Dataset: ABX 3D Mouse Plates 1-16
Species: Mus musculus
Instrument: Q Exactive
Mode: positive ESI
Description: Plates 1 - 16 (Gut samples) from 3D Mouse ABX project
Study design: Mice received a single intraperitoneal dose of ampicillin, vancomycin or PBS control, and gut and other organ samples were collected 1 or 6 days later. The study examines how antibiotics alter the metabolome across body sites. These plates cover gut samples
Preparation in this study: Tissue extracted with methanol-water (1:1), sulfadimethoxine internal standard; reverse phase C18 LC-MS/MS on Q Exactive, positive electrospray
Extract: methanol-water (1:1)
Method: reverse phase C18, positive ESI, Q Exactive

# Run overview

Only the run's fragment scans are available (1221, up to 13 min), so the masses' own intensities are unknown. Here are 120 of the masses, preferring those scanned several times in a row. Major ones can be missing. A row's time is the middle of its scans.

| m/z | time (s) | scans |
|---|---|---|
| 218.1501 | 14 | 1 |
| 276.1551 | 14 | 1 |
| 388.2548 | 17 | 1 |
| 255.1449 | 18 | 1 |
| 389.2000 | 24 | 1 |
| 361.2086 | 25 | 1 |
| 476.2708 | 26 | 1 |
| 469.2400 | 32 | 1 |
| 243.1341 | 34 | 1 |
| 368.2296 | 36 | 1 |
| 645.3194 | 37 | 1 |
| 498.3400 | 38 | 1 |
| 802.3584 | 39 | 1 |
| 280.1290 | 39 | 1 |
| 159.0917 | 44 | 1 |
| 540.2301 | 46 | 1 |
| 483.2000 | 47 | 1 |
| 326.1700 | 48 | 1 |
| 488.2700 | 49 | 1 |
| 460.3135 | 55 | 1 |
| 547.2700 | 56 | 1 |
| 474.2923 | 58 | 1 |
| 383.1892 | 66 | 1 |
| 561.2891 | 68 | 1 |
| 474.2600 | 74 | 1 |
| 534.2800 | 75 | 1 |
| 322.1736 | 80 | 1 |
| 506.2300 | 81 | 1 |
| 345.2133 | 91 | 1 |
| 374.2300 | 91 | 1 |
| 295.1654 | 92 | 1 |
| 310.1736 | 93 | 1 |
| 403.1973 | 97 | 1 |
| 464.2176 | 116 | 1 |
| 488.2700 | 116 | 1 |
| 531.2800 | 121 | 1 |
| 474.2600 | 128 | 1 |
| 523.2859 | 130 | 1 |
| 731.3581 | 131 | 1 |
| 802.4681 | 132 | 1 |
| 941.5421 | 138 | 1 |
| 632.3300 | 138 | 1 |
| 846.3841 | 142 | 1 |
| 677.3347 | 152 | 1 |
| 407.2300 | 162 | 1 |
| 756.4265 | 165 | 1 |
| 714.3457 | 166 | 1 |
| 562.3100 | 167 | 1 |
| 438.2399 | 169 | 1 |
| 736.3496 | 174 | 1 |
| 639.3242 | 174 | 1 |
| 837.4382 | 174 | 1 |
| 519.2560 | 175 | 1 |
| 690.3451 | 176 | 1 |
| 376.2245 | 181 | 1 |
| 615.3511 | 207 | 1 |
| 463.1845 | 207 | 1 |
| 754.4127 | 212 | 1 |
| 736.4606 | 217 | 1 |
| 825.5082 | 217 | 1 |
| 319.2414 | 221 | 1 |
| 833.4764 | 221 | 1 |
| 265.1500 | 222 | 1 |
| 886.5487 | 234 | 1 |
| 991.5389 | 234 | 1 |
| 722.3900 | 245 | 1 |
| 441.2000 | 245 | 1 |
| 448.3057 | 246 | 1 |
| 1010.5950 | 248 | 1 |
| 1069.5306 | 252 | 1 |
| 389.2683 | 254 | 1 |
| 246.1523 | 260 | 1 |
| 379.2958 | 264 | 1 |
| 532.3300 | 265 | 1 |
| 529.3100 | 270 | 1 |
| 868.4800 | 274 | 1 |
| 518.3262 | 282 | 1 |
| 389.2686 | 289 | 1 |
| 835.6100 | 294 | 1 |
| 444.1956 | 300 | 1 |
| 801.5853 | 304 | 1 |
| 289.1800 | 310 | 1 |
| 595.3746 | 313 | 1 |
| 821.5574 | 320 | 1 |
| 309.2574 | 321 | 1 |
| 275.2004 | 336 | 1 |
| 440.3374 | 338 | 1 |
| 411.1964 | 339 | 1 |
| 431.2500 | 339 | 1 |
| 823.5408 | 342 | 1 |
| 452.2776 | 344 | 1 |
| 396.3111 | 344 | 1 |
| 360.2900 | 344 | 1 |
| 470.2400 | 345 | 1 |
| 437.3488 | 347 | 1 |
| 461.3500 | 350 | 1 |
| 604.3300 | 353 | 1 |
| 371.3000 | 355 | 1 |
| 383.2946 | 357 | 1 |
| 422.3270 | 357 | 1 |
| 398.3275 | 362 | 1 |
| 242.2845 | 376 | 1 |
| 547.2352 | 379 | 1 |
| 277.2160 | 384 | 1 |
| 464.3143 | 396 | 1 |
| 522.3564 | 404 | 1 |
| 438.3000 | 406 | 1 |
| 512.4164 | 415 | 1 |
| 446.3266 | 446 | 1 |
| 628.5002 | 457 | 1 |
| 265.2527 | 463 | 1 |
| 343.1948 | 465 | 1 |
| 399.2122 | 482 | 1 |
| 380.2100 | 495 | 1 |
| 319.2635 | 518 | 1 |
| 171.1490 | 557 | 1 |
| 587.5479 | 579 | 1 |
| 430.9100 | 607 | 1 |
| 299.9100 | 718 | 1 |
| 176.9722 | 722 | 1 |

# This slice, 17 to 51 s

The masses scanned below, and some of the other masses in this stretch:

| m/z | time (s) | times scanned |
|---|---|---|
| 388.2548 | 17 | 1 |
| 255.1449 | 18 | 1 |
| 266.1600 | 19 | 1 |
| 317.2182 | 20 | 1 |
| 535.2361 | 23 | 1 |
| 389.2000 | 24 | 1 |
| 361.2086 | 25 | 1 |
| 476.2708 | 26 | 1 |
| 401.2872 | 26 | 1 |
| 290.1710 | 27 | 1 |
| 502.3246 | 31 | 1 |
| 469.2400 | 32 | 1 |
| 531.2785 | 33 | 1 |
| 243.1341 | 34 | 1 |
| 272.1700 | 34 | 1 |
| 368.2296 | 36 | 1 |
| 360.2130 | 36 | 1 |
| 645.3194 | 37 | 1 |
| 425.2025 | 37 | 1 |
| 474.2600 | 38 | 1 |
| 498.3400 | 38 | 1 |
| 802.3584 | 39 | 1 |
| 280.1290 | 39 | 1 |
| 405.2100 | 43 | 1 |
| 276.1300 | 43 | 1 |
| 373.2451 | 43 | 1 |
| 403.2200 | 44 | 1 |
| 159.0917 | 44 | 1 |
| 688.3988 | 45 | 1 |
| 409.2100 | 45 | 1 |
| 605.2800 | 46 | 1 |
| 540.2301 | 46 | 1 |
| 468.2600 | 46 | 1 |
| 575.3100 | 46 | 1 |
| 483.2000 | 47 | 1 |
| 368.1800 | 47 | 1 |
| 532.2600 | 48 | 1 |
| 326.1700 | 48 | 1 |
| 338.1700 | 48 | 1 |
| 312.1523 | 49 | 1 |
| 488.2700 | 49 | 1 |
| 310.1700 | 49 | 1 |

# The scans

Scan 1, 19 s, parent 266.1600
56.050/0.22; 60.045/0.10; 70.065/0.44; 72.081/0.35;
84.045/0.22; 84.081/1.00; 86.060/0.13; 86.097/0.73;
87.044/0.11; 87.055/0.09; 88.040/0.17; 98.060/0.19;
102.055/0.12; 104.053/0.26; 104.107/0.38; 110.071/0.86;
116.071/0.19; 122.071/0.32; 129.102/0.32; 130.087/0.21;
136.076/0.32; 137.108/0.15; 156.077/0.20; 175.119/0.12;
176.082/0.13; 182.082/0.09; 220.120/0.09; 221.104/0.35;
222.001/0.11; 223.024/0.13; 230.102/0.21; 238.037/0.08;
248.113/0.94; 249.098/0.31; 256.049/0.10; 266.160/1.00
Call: Ion formula probably C11H24NO6+. Confidence 0.52.
Peak formulas, by exact mass: m/z 56.050 C3H6N+ | m/z 60.045 C2H6NO+ | m/z 70.065 C4H8N+ | m/z 72.081 C4H10N+ | m/z 84.045 C4H6NO+ | m/z 84.081 C5H10N+ | m/z 86.060 C4H8NO+ | m/z 86.097 C5H12N+ | m/z 87.044 C4H7O2+ | m/z 88.040 C3H6NO2+ | m/z 98.060 C5H8NO+ | m/z 102.055 C4H8NO2+ | m/z 104.107 C5H14NO+ | m/z 116.071 C5H10NO2+ | m/z 130.087 C6H12NO2+ | m/z 136.076 C8H10NO+ | m/z 182.082 C9H12NO3+ | m/z 266.160 precursor
Candidates for C11H23NO6 [M+H]+, with the chance of each: CN(C)C(C)(C)OC1OC(CO)C(O)C(O)C1O (0.05) | 5-aminopentyl beta-mannopyranoside, NCCCCCOC1OC(CO)C(O)C(O)C1O (0.03) | CC(CCCN)OC1OC(CO)C(O)C(O)C1O (0.03) | something else (0.89)

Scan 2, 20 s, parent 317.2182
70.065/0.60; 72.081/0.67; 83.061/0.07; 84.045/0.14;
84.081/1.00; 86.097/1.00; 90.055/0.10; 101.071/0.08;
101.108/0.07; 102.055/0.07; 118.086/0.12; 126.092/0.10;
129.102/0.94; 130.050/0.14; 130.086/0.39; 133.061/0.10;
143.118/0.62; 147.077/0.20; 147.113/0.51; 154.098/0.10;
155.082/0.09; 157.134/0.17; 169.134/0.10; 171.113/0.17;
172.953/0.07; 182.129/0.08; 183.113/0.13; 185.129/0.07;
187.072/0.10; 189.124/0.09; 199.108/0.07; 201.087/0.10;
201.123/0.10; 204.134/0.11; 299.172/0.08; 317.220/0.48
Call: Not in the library, but it fragments like leucylvalyllysine (CC(C)CC(N)C(=O)NC(C(=O)NC(CCCCN)C(=O)O)C(C)C) offset by -42.0470 = -C3H6. Likely C14H28N4O4, observed as [M+H]+. The link is tentative.
Peak formulas, by exact mass: m/z 70.065 C4H8N+ | m/z 72.081 C4H10N+ | m/z 84.045 C4H6NO+ | m/z 84.081 C5H10N+ | m/z 86.097 C5H12N+ | m/z 90.055 C3H8NO2+ | m/z 101.071 C4H9N2O+ | m/z 102.055 C4H8NO2+ | m/z 130.050 C5H8NO3+ | m/z 130.086 C6H12NO2+ | m/z 133.061 C4H9N2O3+ | m/z 143.118 C7H15N2O+ | m/z 147.077 C5H11N2O3+ | m/z 147.113 C6H15N2O2+ | m/z 171.113 C8H15N2O2+ | m/z 183.113 C9H15N2O2+ | m/z 204.134 C8H18N3O3+ | m/z 317.220 precursor

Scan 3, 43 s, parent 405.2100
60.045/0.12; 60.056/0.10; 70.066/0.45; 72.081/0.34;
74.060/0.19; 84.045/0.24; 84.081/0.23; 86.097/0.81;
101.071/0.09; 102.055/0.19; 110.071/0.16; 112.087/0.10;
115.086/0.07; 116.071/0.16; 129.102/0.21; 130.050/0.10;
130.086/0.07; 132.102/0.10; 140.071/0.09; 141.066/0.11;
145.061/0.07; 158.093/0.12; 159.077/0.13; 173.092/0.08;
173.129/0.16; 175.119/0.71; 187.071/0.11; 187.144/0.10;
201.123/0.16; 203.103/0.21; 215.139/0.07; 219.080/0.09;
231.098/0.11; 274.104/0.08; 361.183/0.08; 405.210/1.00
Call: C15H29N6O7+; most likely C15H28N6O7 as [M+H]+. No structure assigned. Confidence 0.88. Class: Polypeptides.
Peak formulas, by exact mass: m/z 60.045 C2H6NO+ | m/z 70.066 C4H8N+ | m/z 72.081 C4H10N+ | m/z 74.060 C3H8NO+ | m/z 84.045 C4H6NO+ | m/z 84.081 C5H10N+ | m/z 86.097 C5H12N+ | m/z 101.071 C4H9N2O+ | m/z 102.055 C4H8NO2+ | m/z 110.071 C5H8N3+ | m/z 112.087 C5H10N3+ | m/z 115.086 C5H11N2O+ | m/z 116.071 C5H10NO2+ | m/z 130.050 C5H8NO3+ | m/z 130.086 C6H12NO2+ | m/z 132.102 C6H14NO2+ | m/z 140.071 C7H10NO2+ | m/z 141.066 C6H9N2O2+ | m/z 145.061 C5H9N2O3+ | m/z 158.093 C6H12N3O2+ | m/z 159.077 C6H11N2O3+ | m/z 173.092 C7H13N2O3+ | m/z 173.129 C8H17N2O2+ | m/z 175.119 C6H15N4O2+ | m/z 187.071 C7H11N2O4+ | m/z 187.144 C9H19N2O2+ | m/z 201.123 C9H17N2O3+ | m/z 203.103 C8H15N2O4+ | m/z 215.139 C10H19N2O3+ | m/z 219.080 C14H9N3+• | m/z 231.098 C9H15N2O5+ | m/z 274.104 C10H16N3O6+ | m/z 361.183 C13H25N6O6+ | m/z 405.210 precursor
Candidates for C15H28N6O7 [M+H]+, with the chance of each: Thr-Glu-Arg, CC(O)C(N)C(=O)NC(CCC(=O)O)C(=O)NC(CCCN=C(N)N)C(=O)O (0.50) | something else (0.50)

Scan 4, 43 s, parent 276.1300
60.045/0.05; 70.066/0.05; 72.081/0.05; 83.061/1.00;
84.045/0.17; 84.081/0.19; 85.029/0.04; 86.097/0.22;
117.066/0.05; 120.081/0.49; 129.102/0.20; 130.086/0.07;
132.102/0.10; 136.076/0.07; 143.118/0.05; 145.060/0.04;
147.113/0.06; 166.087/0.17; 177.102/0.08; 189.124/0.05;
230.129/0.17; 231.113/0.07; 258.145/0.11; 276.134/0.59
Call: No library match. Tentative formulas, best first: C9H18N5O5+, score 0.25. By mass alone: 147.113 C6H15N2O2+, 136.076 C8H10NO+, 130.086 C6H12NO2+, 120.081 C8H10N+, 83.061 C4H7N2+, 70.066 C4H8N+, 60.045 C2H6NO+. Often a marker: 120.081 (phenylalanine immonium); isomers are possible.

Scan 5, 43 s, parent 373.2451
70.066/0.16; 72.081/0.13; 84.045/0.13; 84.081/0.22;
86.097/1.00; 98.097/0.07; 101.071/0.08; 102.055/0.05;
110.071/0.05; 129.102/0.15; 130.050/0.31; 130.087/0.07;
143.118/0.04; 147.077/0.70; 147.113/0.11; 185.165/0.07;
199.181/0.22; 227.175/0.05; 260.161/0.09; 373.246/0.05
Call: [M+H]+ of C17H32N4O5; a weak lead is Ile-Ile-Gln, CCC(C)C(N)C(=O)NC(C(=O)NC(CCC(N)=O)C(=O)O)C(C)CC or something close to it. Confidence 0.52.
Peak formulas, by exact mass: m/z 70.066 C4H8N+ | m/z 72.081 C4H10N+ | m/z 84.045 C4H6NO+ | m/z 84.081 C5H10N+ | m/z 86.097 C5H12N+ | m/z 98.097 C6H12N+ | m/z 101.071 C4H9N2O+ | m/z 102.055 C4H8NO2+ | m/z 110.071 C5H8N3+ | m/z 130.050 C5H8NO3+ | m/z 130.087 C6H12NO2+ | m/z 143.118 C7H15N2O+ | m/z 147.077 C5H11N2O3+ | m/z 147.113 C6H15N2O2+ | m/z 185.165 C10H21N2O+ | m/z 199.181 C11H23N2O+ | m/z 227.175 C12H23N2O2+ | m/z 260.161 C11H22N3O4+ | m/z 373.246 precursor
Candidates for C17H32N4O5 [M+H]+, with the chance of each: Ile-Ile-Gln, CCC(C)C(N)C(=O)NC(C(=O)NC(CCC(N)=O)C(=O)O)C(C)CC (0.16) | Ile-Leu-Gln, CCC(C)C(N)C(=O)NC(CC(C)C)C(=O)NC(CCC(N)=O)C(=O)O (0.05) | Leu-Ile-Gln, CCC(C)C(NC(=O)C(N)CC(C)C)C(=O)NC(CCC(N)=O)C(=O)O (0.04) | Leu-Leu-Gln, CC(C)CC(N)C(=O)NC(CC(C)C)C(=O)NC(CCC(N)=O)C(=O)O (0.04) | something else (0.71)

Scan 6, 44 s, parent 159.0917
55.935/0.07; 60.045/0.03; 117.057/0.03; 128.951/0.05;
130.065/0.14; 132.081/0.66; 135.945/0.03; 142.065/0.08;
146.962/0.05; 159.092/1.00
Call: Composition C10H11N2+; not identified further. This scan alone may not settle the call. Confidence 0.97.
Peak formulas, by exact mass: m/z 130.065 C9H8N+ | m/z 132.081 C9H10N+ | m/z 142.065 C10H8N+ | m/z 159.092 precursor

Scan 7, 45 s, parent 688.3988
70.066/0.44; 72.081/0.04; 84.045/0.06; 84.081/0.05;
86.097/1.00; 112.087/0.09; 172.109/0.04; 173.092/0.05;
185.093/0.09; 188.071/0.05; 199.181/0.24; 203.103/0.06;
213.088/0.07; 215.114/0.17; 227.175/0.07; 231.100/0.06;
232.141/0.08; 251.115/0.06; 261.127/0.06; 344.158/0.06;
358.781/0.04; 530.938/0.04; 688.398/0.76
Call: C29H54N9O10+; most likely C29H53N9O10 as [M+H]+. No structure assigned. Confidence 0.79.
Peak formulas, by exact mass: m/z 70.066 C4H8N+ | m/z 72.081 C4H10N+ | m/z 84.045 C4H6NO+ | m/z 84.081 C5H10N+ | m/z 86.097 C5H12N+ | m/z 112.087 C5H10N3+ | m/z 172.109 C7H14N3O2+ | m/z 173.092 C7H13N2O3+ | m/z 185.093 C8H13N2O3+ | m/z 188.071 C11H10NO2+ | m/z 199.181 C11H23N2O+ | m/z 215.114 C8H15N4O3+ | m/z 227.175 C12H23N2O2+ | m/z 231.100 C10H11N6O+ | m/z 232.141 C8H18N5O3+ | m/z 251.115 C11H15N4O3+ | m/z 688.398 precursor

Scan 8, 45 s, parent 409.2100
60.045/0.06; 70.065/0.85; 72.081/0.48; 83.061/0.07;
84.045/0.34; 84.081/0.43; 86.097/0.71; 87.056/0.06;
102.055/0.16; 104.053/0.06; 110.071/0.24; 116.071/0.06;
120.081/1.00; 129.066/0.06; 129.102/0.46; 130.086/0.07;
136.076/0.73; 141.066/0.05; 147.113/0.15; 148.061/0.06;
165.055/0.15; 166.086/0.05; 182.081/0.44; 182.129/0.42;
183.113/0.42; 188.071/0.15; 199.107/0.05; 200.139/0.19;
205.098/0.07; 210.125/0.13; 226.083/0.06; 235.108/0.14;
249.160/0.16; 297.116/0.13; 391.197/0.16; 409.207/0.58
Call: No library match. Tentative formulas, best first: C19H29N4O6+, score 0.08. By mass alone: 147.113 C6H15N2O2+, 141.066 C6H9N2O2+, 136.076 C8H10NO+, 130.086 C6H12NO2+, 129.066 C5H9N2O2+, 120.081 C8H10N+, 116.071 C5H10NO2+, 110.071 C5H8N3+, 102.055 C4H8NO2+, 87.056 C3H7N2O+, 86.097 C5H12N+, 84.081 C5H10N+, 84.045 C4H6NO+, 83.061 C4H7N2+, 72.081 C4H10N+, 70.065 C4H8N+, 60.045 C2H6NO+. Often a marker: 136.076 (tyrosine immonium), 120.081 (phenylalanine immonium), 110.071 (histidine immonium); isomers are possible.

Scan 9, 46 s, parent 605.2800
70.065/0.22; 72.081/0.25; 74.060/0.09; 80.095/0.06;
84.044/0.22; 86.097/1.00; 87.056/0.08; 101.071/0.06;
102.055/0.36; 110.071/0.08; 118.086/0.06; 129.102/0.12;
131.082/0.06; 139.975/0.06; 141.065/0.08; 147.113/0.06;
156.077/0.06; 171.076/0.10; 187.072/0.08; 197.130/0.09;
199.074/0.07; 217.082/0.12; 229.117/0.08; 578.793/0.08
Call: Ion formula probably C24H41N6O12+. This scan alone may not settle the call. Confidence 0.63.
Peak formulas, by exact mass: m/z 70.065 C4H8N+ | m/z 72.081 C4H10N+ | m/z 74.060 C3H8NO+ | m/z 84.044 C4H6NO+ | m/z 86.097 C5H12N+ | m/z 87.056 C3H7N2O+ | m/z 101.071 C4H9N2O+ | m/z 102.055 C4H8NO2+ | m/z 110.071 C5H8N3+ | m/z 118.086 C5H12NO2+ | m/z 131.082 C5H11N2O2+ | m/z 141.065 C6H9N2O2+ | m/z 147.113 C6H15N2O2+ | m/z 156.077 C6H10N3O2+ | m/z 171.076 C7H11N2O3+ | m/z 187.072 C7H11N2O4+ | m/z 199.074 C9H7N6+ | m/z 217.082 C8H13N2O5+

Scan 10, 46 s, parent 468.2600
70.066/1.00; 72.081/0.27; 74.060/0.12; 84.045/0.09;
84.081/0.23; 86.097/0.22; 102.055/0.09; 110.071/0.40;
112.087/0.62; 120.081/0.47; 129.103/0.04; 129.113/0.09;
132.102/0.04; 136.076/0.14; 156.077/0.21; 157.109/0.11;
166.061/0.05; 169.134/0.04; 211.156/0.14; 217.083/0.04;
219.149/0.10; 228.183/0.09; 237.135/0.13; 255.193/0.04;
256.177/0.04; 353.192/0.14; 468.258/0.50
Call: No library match. Tentative formulas, best first: C25H34N5O4+, score 0.14. By mass alone: 157.109 C6H13N4O+, 136.076 C8H10NO+, 120.081 C8H10N+, 112.087 C5H10N3+, 110.071 C5H8N3+, 102.055 C4H8NO2+, 86.097 C5H12N+, 84.081 C5H10N+, 84.045 C4H6NO+, 74.060 C3H8NO+, 72.081 C4H10N+, 70.066 C4H8N+. Often a marker: 120.081 (phenylalanine immonium), 110.071 (histidine immonium), 86.097 (leucine or isoleucine immonium); isomers are possible.

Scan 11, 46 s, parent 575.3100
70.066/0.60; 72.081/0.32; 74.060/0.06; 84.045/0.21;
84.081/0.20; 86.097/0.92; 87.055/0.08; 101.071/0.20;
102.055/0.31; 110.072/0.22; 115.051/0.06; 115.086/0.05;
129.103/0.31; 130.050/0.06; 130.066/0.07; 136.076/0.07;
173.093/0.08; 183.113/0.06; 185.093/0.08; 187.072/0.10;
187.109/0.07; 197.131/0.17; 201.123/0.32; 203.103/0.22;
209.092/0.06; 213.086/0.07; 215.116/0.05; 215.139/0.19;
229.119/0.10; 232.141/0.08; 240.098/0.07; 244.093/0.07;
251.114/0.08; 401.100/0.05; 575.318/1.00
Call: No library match. Formula: undetermined. By mass alone: 136.076 C8H10NO+, 130.066 C9H8N+, 130.050 C5H8NO3+, 115.086 C5H11N2O+, 110.072 C5H8N3+, 102.055 C4H8NO2+, 101.071 C4H9N2O+, 87.055 C3H7N2O+, 86.097 C5H12N+, 84.081 C5H10N+, 84.045 C4H6NO+, 74.060 C3H8NO+, 72.081 C4H10N+, 70.066 C4H8N+. Often a marker: 110.072 (histidine immonium), 86.097 (leucine or isoleucine immonium), 84.081 (lysine or pipecolate immonium); isomers are possible.

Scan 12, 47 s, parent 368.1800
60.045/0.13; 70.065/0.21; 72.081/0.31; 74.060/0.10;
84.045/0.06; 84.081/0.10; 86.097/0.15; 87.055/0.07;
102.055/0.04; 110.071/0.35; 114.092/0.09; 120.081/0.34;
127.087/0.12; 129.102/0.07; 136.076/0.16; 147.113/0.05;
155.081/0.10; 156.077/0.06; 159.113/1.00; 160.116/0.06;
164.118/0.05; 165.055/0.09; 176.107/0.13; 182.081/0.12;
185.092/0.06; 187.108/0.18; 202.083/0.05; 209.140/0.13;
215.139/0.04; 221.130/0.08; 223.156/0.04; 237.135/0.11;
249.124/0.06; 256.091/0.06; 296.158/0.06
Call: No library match. Formula: undetermined. By mass alone: 164.118 C9H14N3+, 159.113 C7H15N2O2+, 136.076 C8H10NO+, 127.087 C6H11N2O+, 120.081 C8H10N+, 114.092 C6H12NO+, 110.071 C5H8N3+, 87.055 C3H7N2O+, 86.097 C5H12N+, 84.081 C5H10N+, 84.045 C4H6NO+, 74.060 C3H8NO+, 72.081 C4H10N+, 70.065 C4H8N+, 60.045 C2H6NO+. Often a marker: 136.076 (tyrosine immonium), 120.081 (phenylalanine immonium), 110.071 (histidine immonium); isomers are possible.

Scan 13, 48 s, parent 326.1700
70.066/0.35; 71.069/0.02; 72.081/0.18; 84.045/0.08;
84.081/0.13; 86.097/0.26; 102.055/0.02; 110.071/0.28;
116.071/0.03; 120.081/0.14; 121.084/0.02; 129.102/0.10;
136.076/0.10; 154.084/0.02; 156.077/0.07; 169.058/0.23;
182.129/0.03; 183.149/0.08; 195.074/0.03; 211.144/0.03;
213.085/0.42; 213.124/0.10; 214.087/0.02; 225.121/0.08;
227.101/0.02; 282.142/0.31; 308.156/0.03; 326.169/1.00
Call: C13H25N3NaO5+; most likely C13H25N3O5 as [M+Na]+. No structure assigned. Confidence 0.71.
Peak formulas, by exact mass: m/z 70.066 C4H8N+ | m/z 72.081 C4H10N+ | m/z 84.045 C4H6NO+ | m/z 84.081 C5H10N+ | m/z 86.097 C5H12N+ | m/z 102.055 C4H8NO2+ | m/z 110.071 C5H8N3+ | m/z 116.071 C5H10NO2+ | m/z 120.081 C8H10N+ | m/z 136.076 C8H10NO+ | m/z 154.084 C6H13NNaO2+ | m/z 156.077 C6H10N3O2+ | m/z 169.058 C5H10N2NaO3+ | m/z 182.129 C9H16N3O+ | m/z 183.149 C10H19N2O+ | m/z 195.074 C7H12N2NaO3+ | m/z 211.144 C11H19N2O2+ | m/z 213.085 C7H14N2NaO4+ | m/z 213.124 C10H17N2O3+ | m/z 225.121 C9H18N2NaO3+ | m/z 227.101 C8H16N2NaO4+ | m/z 282.142 C11H21N3NaO4+ | m/z 326.169 precursor

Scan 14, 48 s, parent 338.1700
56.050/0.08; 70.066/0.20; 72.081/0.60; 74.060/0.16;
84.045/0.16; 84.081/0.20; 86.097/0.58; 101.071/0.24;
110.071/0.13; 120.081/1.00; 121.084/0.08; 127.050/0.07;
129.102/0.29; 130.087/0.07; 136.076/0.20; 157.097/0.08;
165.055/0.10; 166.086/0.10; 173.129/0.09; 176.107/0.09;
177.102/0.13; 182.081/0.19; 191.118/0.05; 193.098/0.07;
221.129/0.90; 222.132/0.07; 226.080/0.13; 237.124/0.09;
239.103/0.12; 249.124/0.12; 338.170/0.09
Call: [M+H]+ of C16H23N3O5; a weak lead is Ala-Thr-Phe, CC(N)C(=O)NC(C(=O)NC(Cc1ccccc1)C(=O)O)C(C)O or something close to it. Confidence 0.50.
Peak formulas, by exact mass: m/z 56.050 C3H6N+ | m/z 70.066 C4H8N+ | m/z 72.081 C4H10N+ | m/z 74.060 C3H8NO+ | m/z 84.045 C4H6NO+ | m/z 84.081 C5H10N+ | m/z 86.097 C5H12N+ | m/z 101.071 C4H9N2O+ | m/z 110.071 C5H8N3+ | m/z 120.081 C8H10N+ | m/z 127.050 C5H7N2O2+ | m/z 130.087 C6H12NO2+ | m/z 136.076 C8H10NO+ | m/z 157.097 C7H13N2O2+ | m/z 165.055 C9H9O3+ | m/z 166.086 C9H12NO2+ | m/z 173.129 C8H17N2O2+ | m/z 176.107 C11H14NO+ | m/z 177.102 C10H13N2O+ | m/z 182.081 C9H12NO3+ | m/z 191.118 C11H15N2O+ | m/z 193.098 C10H13N2O2+ | m/z 221.129 C12H17N2O2+ | m/z 237.124 C12H17N2O3+ | m/z 239.103 C11H15N2O4+ | m/z 249.124 C13H17N2O3+ | m/z 338.170 precursor

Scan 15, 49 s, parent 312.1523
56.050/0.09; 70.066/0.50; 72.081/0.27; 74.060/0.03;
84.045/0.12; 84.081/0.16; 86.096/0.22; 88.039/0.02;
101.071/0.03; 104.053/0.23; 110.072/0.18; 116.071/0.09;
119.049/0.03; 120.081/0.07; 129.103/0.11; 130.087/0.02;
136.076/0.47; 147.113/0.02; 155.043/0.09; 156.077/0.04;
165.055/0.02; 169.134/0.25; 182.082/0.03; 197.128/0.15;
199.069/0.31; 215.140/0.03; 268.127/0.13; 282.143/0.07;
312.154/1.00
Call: Ion formula probably C9H22N5O7+. Possibly formed in the source. Confidence 0.85.
Peak formulas, by exact mass: m/z 56.050 C3H6N+ | m/z 70.066 C4H8N+ | m/z 72.081 C4H10N+ | m/z 74.060 C3H8NO+ | m/z 84.045 C4H6NO+ | m/z 84.081 C5H10N+ | m/z 86.096 C5H12N+ | m/z 88.039 C3H6NO2+ | m/z 101.071 C4H9N2O+ | m/z 110.072 C5H8N3+ | m/z 116.071 C5H10NO2+ | m/z 130.087 C6H12NO2+ | m/z 147.113 C6H15N2O2+ | m/z 156.077 C6H10N3O2+ | m/z 197.128 C8H15N5O+• | m/z 312.154 precursor

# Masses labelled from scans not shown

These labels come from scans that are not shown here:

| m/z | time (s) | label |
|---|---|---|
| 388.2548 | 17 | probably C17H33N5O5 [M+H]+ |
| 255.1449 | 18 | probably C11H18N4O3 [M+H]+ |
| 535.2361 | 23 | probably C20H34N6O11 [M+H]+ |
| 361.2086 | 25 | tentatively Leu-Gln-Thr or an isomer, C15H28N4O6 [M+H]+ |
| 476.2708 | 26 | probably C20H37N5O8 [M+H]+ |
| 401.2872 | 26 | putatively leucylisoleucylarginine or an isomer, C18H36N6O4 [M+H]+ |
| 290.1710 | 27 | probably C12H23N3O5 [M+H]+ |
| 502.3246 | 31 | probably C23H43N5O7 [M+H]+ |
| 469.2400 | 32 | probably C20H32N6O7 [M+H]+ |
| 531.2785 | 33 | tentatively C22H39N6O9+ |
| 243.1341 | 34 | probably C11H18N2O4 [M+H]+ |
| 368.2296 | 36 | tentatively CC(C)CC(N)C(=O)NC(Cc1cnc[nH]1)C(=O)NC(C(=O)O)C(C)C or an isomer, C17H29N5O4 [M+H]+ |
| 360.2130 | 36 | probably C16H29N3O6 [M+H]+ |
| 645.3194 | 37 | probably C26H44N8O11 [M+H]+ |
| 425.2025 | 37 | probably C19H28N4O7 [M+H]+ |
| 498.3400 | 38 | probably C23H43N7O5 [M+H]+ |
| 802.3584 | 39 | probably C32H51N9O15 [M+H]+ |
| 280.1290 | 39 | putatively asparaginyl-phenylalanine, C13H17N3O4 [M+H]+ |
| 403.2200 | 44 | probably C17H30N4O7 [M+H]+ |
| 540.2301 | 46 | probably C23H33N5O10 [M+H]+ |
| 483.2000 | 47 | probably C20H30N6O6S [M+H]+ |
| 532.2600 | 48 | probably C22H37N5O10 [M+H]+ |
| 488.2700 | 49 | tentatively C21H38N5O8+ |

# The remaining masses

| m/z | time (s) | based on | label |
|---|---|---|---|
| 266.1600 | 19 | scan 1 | tentatively C11H24NO6+ |
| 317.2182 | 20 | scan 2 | probably C14H28N4O4 [M+H]+ |
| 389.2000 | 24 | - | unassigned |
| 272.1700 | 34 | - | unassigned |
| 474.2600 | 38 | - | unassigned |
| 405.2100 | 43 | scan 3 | probably C15H28N6O7 [M+H]+ |
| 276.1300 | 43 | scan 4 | unassigned |
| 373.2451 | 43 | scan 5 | tentatively Ile-Ile-Gln or an isomer, C17H32N4O5 [M+H]+ |
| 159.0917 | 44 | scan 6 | probably C10H11N2+ |
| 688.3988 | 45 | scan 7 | probably C29H53N9O10 [M+H]+ |
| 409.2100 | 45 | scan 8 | unassigned |
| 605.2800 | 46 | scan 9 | tentatively C24H41N6O12+ |
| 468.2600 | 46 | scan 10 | unassigned |
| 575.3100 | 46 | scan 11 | unassigned |
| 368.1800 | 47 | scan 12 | unassigned |
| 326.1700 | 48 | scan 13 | probably C13H25N3O5 [M+Na]+ |
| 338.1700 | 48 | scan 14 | tentatively Ala-Thr-Phe or an isomer, C16H23N3O5 [M+H]+ |
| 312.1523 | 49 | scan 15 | tentatively C9H22N5O7+ |
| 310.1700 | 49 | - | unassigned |